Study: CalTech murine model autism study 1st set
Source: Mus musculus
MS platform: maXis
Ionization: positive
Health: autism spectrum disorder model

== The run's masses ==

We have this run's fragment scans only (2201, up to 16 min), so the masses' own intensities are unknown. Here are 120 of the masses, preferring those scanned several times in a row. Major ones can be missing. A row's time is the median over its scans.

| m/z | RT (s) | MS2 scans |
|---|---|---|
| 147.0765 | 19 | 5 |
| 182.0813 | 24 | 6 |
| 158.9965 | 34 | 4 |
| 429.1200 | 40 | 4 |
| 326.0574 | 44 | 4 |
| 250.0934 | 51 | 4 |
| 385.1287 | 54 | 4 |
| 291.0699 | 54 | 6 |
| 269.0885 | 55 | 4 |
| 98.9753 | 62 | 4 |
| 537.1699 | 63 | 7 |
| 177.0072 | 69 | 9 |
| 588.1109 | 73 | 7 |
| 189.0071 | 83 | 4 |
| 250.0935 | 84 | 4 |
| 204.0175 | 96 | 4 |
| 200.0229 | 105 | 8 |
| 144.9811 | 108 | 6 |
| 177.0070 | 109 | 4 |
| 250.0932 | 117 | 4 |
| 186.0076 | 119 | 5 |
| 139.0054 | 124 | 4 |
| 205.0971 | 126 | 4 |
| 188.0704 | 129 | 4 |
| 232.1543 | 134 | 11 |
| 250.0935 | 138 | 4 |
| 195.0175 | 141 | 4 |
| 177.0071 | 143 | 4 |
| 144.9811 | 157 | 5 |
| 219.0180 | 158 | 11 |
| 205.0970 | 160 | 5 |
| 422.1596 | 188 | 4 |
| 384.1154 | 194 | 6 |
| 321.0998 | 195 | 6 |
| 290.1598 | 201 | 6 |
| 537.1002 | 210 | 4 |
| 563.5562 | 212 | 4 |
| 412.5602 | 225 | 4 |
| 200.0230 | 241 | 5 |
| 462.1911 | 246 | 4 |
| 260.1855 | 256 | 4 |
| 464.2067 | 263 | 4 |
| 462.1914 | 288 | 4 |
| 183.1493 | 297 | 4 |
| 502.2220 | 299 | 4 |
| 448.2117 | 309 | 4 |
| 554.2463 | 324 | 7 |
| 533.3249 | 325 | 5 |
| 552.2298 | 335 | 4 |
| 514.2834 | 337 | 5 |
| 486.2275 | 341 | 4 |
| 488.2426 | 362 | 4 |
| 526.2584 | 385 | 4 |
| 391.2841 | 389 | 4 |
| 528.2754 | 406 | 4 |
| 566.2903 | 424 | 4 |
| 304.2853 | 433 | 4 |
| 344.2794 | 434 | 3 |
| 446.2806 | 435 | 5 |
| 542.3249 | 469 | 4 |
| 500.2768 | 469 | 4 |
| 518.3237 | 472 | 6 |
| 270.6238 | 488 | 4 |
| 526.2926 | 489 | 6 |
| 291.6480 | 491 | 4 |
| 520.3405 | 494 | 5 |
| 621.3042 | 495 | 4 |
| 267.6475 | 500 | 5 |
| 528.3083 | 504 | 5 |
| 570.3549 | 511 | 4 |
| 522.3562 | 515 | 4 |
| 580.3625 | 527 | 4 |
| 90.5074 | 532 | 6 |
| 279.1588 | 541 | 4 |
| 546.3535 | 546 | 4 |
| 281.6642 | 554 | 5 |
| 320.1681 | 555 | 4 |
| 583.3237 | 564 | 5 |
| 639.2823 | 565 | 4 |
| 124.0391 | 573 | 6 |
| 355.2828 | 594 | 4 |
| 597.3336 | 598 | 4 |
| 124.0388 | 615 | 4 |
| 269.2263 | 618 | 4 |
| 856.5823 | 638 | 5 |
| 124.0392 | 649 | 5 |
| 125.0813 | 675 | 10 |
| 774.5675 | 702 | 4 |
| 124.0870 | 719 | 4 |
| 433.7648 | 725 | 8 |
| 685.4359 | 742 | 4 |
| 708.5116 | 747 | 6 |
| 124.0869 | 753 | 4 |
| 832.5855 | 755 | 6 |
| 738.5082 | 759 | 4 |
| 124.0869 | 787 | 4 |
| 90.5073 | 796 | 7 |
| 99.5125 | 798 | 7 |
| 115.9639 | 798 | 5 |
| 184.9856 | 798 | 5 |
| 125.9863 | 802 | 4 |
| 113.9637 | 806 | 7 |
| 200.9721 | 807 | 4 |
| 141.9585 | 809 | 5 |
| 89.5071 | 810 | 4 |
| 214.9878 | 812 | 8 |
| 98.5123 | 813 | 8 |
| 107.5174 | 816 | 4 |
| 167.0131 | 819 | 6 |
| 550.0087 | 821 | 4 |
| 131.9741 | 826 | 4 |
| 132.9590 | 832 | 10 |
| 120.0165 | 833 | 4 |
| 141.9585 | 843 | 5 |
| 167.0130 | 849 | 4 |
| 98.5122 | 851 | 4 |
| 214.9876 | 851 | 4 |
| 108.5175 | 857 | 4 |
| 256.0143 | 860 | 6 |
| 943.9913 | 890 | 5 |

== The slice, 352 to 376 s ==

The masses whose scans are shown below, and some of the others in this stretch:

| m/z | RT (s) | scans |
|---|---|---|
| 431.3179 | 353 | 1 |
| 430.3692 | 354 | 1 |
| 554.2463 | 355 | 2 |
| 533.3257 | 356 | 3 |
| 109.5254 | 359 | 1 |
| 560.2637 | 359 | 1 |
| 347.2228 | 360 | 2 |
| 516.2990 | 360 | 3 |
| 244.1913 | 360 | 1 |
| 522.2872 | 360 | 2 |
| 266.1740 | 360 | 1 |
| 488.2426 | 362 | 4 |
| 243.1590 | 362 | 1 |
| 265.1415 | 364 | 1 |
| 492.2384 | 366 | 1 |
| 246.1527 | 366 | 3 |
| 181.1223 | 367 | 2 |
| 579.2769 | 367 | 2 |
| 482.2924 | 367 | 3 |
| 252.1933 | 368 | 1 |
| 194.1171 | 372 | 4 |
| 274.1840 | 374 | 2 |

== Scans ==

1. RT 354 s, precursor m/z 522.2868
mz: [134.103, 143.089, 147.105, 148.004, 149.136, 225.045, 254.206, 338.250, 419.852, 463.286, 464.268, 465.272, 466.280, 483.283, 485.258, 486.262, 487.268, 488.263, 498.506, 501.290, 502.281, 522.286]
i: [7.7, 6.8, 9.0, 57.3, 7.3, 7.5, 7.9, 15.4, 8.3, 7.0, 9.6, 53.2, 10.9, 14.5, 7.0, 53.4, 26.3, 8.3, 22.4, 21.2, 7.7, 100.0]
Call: Tentatively Taurodeoxycholic acid, CC(CCC(=O)NCCS(=O)(=O)O)C1CCC2C3CCC4CC(O)CCC4(C)C3CC(O)C12C (C26H45NO6S, [M+Na]+).

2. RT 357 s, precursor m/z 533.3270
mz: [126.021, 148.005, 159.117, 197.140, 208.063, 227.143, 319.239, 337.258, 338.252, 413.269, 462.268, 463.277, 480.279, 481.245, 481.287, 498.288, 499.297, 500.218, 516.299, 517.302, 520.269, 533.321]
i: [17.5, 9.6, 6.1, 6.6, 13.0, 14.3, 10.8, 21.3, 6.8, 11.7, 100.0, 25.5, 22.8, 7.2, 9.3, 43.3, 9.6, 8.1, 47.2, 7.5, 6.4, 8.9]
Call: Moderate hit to Taurocholic acid, CC(CCC(=O)NCCS(=O)(=O)O)C1CCC2C3C(O)CC4CC(O)CCC4(C)C3CC(O)C12C; C26H45NO7S as [M+NH4]+. The formula is firmer than the structure. (Lipids and lipid-like molecules / Steroids and steroid derivatives).
Annotated peaks: 533.321 C26H49N2O7S+ precursor; 516.299 C26H46NO7S+ loss of NH3; 498.288 C26H44NO6S+ loss of H2O + NH3; 480.279 C26H42NO5S+ loss of 2 H2O + NH3; 463.277 C26H41NO4S+•; 462.268 C26H40NO4S+; 337.258 C17H37O6+; 227.143 C16H19O+; 208.063 C7H14NO4S+; 159.117 C12H15+; 126.021 C2H8NO3S+

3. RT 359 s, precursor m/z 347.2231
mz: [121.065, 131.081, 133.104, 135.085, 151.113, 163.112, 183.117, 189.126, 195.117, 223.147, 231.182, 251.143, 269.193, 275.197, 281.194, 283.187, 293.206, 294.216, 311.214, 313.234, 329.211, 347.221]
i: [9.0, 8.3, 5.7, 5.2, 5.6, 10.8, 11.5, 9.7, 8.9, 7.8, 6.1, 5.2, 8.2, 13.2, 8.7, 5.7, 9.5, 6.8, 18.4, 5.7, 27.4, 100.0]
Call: Best ion formula, uncertain: C21H31O4+.

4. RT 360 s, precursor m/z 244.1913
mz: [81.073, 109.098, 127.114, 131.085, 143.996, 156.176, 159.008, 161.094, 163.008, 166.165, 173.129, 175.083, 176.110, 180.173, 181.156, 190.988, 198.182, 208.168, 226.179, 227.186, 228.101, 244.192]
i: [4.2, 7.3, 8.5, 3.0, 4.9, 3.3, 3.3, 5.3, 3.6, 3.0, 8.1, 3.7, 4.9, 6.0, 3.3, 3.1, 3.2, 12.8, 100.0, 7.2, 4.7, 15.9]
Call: Likely formula C13H25NO3 ([M+H]+, ion C13H26NO3+).
Annotated peaks: 244.192 C13H26NO3+ precursor; 226.179 C13H24NO2+ loss of H2O; 208.168 C13H22NO+ loss of 2 H2O; 180.173 C12H22N+ loss of CH2O2 + H2O

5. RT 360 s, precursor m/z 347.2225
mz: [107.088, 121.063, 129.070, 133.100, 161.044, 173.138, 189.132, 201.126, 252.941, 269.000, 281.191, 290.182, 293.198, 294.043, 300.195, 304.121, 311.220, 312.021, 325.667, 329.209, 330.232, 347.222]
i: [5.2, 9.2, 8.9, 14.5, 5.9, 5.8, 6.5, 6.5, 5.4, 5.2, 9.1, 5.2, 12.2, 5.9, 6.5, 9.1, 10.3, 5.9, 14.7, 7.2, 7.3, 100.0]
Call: Best ion formula, uncertain: C21H31O4+.

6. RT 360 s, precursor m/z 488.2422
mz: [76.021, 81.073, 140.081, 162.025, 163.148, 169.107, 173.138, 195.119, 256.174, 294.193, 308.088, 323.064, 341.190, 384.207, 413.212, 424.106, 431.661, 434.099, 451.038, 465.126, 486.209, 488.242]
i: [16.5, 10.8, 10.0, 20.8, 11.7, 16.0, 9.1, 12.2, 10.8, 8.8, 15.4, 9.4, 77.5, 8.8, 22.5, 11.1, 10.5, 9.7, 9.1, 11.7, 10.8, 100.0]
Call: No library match. Formula: undetermined.

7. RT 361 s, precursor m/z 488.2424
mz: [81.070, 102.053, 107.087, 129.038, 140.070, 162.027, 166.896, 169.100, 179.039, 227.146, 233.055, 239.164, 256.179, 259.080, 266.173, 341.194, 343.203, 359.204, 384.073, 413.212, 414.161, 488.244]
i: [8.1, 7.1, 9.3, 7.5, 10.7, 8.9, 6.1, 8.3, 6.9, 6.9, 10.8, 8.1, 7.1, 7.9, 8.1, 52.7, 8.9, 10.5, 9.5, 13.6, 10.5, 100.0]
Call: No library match. Formula: undetermined. Neutral losses: C2H5NO2 to 413.212.

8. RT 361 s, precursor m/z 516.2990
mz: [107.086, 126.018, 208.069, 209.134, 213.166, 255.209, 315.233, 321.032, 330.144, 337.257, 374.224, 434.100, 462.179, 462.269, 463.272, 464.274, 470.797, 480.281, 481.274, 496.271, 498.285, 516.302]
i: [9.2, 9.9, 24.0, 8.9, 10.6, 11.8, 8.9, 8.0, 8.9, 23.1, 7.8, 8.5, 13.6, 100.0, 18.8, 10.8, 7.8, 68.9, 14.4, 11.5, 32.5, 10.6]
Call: Elutes with scan 2, and together they fit one molecule, C26H45NO7S, as [M+NH4]+ there and [M+H]+ here. That would make the ion C26H46NO7S+.
Structure candidates for C26H45NO7S [M+H]+, most likely first: CC(CCC(=O)NCCS(=O)(=O)O)C1C(O)CC2C3C(O)CC4CC(O)CCC4(C)C3CCC21C: 8%; CC(CCC(=O)NCCS(=O)(=O)O)C1CCC2C3(O)CCC4CC(O)CCC4(C)C3CC(O)C12C: 7%; Taurocholic acid, CC(CCC(=O)NCCS(=O)(=O)O)C1CCC2C3C(O)CC4CC(O)CCC4(C)C3CC(O)C12C: 4%; taurohyocholic acid, CC(CCC(=O)NCCS(=O)(=O)O)C1CCC2C3C(O)C(O)C4CC(O)CCC4(C)C3CCC12C: 4%; not listed: 77%
Annotated peaks: 516.302 C26H46NO7S+ precursor; 498.285 C26H44NO6S+ loss of H2O; 462.269 C26H40NO4S+ loss of 3 H2O; 255.209 C19H27+; 213.166 C13H25S+; 209.134 C13H21S+; 126.018 C5H4NO3+; 107.086 C8H11+

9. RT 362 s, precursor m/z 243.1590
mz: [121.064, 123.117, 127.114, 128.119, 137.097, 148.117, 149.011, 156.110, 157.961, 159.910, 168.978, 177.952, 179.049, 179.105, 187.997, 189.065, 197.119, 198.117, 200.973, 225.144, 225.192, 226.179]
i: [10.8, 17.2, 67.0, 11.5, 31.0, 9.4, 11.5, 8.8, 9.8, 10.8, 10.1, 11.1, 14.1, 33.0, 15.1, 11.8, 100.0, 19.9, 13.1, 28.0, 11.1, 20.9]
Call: Best ion formula, uncertain: C13H23O4+. Much of the strong signal is not assigned to this ion.

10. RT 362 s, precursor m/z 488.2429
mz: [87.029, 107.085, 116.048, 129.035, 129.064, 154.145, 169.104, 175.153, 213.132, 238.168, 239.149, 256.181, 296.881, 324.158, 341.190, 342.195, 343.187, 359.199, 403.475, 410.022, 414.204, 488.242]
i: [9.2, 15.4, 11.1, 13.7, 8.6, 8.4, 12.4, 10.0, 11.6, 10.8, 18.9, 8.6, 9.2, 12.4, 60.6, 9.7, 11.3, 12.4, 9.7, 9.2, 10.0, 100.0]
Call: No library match. Formula: undetermined. Neutral losses: C5H7NO3 to 359.199.

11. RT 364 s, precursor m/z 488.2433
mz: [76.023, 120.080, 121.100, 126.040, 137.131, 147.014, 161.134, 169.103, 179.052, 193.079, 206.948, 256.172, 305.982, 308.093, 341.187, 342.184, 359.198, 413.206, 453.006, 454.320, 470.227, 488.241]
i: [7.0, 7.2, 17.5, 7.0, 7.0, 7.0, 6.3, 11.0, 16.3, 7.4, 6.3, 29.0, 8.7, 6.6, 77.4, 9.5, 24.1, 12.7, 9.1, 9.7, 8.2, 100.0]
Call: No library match. Formula: undetermined. Neutral losses: C5H7NO3 to 359.198, C6H10O4 to 342.184.

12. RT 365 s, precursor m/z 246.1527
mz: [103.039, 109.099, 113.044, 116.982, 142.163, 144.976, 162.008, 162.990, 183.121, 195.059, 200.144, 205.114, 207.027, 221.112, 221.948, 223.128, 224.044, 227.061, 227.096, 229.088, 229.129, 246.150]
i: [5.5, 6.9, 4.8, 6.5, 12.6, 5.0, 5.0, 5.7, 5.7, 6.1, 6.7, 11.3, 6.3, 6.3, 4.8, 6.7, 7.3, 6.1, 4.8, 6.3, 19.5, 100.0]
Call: Best ion formula, uncertain: C12H24NO2S+. A better scan would help confirm this.

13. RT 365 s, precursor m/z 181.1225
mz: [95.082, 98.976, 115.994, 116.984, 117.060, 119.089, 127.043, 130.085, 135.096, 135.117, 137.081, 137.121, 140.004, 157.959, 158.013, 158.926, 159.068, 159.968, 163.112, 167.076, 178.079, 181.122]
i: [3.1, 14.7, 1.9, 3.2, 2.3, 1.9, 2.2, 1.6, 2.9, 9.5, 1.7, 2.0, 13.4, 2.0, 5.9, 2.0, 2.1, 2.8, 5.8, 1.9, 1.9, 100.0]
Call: Likely formula C11H16O2 ([M+H]+, ion C11H17O2+).

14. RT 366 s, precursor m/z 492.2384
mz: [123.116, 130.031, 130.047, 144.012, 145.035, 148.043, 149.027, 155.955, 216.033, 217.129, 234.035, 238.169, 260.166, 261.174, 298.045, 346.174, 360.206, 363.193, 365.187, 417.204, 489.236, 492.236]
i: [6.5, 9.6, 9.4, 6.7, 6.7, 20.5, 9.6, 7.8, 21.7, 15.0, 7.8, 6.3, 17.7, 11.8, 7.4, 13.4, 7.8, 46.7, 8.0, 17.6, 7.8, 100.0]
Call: Likely formula C21H37N3O8S ([M+H]+, ion C21H38N3O8S+). Class: Carboxylic acids and derivatives. A better scan would help confirm this.
Annotated peaks: 492.236 C21H38N3O8S+ precursor; 417.204 C19H33N2O6S+ loss of C2H5NO2; 365.187 C19H29N2O3S+; 363.193 C16H31N2O5S+; 346.174 C18H24N3O4+; 260.166 C13H26NO2S+; 238.169 C18H22+•; 216.033 C8H10NO4S+; 149.027 C5H9O3S+; 148.043 C5H10NO2S+; 144.012 C5H6NO2S+; 130.031 C5H8NOS+; 123.116 C9H15+

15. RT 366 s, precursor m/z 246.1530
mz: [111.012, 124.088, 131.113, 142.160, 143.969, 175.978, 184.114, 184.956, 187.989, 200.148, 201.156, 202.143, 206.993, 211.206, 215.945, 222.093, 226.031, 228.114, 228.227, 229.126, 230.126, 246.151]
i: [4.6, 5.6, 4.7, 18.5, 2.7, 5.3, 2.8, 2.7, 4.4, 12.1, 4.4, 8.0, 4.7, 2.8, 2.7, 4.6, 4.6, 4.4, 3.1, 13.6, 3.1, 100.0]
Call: Best ion formula, uncertain: C12H24NO2S+. A better scan would help confirm this.

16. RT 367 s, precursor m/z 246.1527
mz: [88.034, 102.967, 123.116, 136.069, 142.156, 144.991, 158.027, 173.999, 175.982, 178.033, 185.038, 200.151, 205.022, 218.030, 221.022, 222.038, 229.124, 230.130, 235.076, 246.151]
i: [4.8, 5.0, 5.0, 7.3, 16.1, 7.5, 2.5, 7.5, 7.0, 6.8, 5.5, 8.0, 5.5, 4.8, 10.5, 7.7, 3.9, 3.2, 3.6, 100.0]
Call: Best ion formula, uncertain: C12H24NO2S+. A better scan would help confirm this.

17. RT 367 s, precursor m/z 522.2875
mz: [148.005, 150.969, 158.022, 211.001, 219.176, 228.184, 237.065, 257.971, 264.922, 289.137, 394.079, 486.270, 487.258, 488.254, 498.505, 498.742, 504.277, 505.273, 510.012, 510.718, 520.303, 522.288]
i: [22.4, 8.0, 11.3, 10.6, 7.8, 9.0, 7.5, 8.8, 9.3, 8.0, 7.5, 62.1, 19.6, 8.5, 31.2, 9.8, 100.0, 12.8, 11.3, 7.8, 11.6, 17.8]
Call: Likely Taurodeoxycholic acid, CC(CCC(=O)NCCS(=O)(=O)O)C1CCC2C3CCC4CC(O)CCC4(C)C3CC(O)C12C or a close isomer (C26H45NO6S, [M+Na]+).

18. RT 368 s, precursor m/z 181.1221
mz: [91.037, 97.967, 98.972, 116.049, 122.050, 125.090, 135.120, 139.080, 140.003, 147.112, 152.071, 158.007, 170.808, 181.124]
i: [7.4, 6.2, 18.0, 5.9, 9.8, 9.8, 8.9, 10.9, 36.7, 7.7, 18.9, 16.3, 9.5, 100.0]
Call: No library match. Formula: undetermined.

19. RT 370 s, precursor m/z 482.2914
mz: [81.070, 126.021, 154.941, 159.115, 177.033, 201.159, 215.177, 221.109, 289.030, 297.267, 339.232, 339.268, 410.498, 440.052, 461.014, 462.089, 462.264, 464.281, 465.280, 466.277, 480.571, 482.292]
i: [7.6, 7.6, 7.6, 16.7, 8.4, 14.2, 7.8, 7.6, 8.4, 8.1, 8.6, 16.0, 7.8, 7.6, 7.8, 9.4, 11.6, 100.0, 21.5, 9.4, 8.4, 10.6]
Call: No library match. Formula: undetermined. Neutral losses: H2O to 464.281.

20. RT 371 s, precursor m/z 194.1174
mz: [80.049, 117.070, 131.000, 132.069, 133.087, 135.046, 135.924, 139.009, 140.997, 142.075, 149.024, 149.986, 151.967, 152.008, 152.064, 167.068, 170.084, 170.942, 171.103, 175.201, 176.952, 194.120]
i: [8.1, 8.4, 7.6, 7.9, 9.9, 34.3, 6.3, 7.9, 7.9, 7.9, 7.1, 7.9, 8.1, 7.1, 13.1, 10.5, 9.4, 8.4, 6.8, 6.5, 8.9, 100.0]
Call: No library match. Formula: undetermined.

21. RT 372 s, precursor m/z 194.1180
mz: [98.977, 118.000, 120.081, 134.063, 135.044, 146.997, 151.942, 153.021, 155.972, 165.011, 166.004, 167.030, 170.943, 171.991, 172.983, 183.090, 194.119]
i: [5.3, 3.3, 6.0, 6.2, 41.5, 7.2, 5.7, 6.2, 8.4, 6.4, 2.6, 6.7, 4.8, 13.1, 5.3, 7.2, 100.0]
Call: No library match. Formula: undetermined. Neutral losses: C3H9N to 135.044.

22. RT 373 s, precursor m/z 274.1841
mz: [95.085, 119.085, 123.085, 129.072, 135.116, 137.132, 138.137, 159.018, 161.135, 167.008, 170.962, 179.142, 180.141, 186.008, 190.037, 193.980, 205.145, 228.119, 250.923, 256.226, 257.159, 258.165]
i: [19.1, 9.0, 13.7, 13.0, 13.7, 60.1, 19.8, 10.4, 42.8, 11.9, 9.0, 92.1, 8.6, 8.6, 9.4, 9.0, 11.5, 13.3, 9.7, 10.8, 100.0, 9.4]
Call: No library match. Formula: undetermined.

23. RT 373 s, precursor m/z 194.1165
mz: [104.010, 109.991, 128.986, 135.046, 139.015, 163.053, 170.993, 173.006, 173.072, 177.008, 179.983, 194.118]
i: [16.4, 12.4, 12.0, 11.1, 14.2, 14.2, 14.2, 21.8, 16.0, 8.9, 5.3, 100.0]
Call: Best ion formula, uncertain: C11H16NO2+. A better scan would help confirm this.

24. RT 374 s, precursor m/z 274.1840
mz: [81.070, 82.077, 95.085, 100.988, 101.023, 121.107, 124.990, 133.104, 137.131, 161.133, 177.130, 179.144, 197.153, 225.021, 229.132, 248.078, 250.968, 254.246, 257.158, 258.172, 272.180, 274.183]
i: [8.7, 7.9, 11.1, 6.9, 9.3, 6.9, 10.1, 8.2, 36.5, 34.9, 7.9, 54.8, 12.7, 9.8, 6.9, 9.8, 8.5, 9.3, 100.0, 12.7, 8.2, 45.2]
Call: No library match. Formula: undetermined. Neutral losses: NH3 to 257.158.

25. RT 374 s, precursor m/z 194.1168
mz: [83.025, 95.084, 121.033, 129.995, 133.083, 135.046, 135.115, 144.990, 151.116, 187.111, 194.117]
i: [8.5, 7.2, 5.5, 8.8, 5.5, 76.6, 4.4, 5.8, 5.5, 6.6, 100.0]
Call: Best ion formula, uncertain: C11H16NO2+.

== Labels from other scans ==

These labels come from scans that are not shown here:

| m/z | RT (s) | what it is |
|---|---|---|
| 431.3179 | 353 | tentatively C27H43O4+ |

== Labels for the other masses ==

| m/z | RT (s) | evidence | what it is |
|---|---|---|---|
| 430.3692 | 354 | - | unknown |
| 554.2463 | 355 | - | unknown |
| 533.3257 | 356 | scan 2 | tentatively Taurocholic acid or an isomer, C26H45NO7S [M+NH4]+ |
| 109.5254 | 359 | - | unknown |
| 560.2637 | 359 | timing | probably [M+2Na-H]+ of the molecule that gives 533.3257 (tentatively Taurocholic acid or an isomer) |
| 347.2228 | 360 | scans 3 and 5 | tentatively C21H31O4+ |
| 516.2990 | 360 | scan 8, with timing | probably [M+H]+ of the molecule that gives 533.3257 (tentatively Taurocholic acid or an isomer) |
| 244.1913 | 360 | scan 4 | probably C13H25NO3 [M+H]+ |
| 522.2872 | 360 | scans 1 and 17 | likely Taurodeoxycholic acid or an isomer, C26H45NO6S [M+Na]+ |
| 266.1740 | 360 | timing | probably [M+Na]+ of the molecule that gives 244.1913 (C13H25NO3) |
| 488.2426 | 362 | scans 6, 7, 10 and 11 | unknown |
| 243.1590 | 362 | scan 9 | tentatively C13H23O4+ (the spectrum may be mixed) |
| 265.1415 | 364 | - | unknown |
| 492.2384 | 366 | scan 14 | probably C21H37N3O8S [M+H]+ |
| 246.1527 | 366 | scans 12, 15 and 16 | tentatively C12H24NO2S+ |
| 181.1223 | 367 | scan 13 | probably C11H16O2 [M+H]+ |
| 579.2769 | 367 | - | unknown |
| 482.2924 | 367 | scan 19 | unknown |
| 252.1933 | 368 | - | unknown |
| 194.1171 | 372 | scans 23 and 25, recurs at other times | tentatively C11H16NO2+ (perhaps background, or a peak's tail) |
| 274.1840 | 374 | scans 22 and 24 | unknown |

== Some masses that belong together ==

- At 356 s, 3 masses probably come from one molecule, tentatively Taurocholic acid or an isomer (C26H45NO7S): 533.3257 [M+NH4]+, 516.2990 [M+H]+ and 560.2637 [M+2Na-H]+.
- At 360 s, 2 masses probably come from one molecule, C13H25NO3: 244.1913 [M+H]+ and 266.1740 [M+Na]+.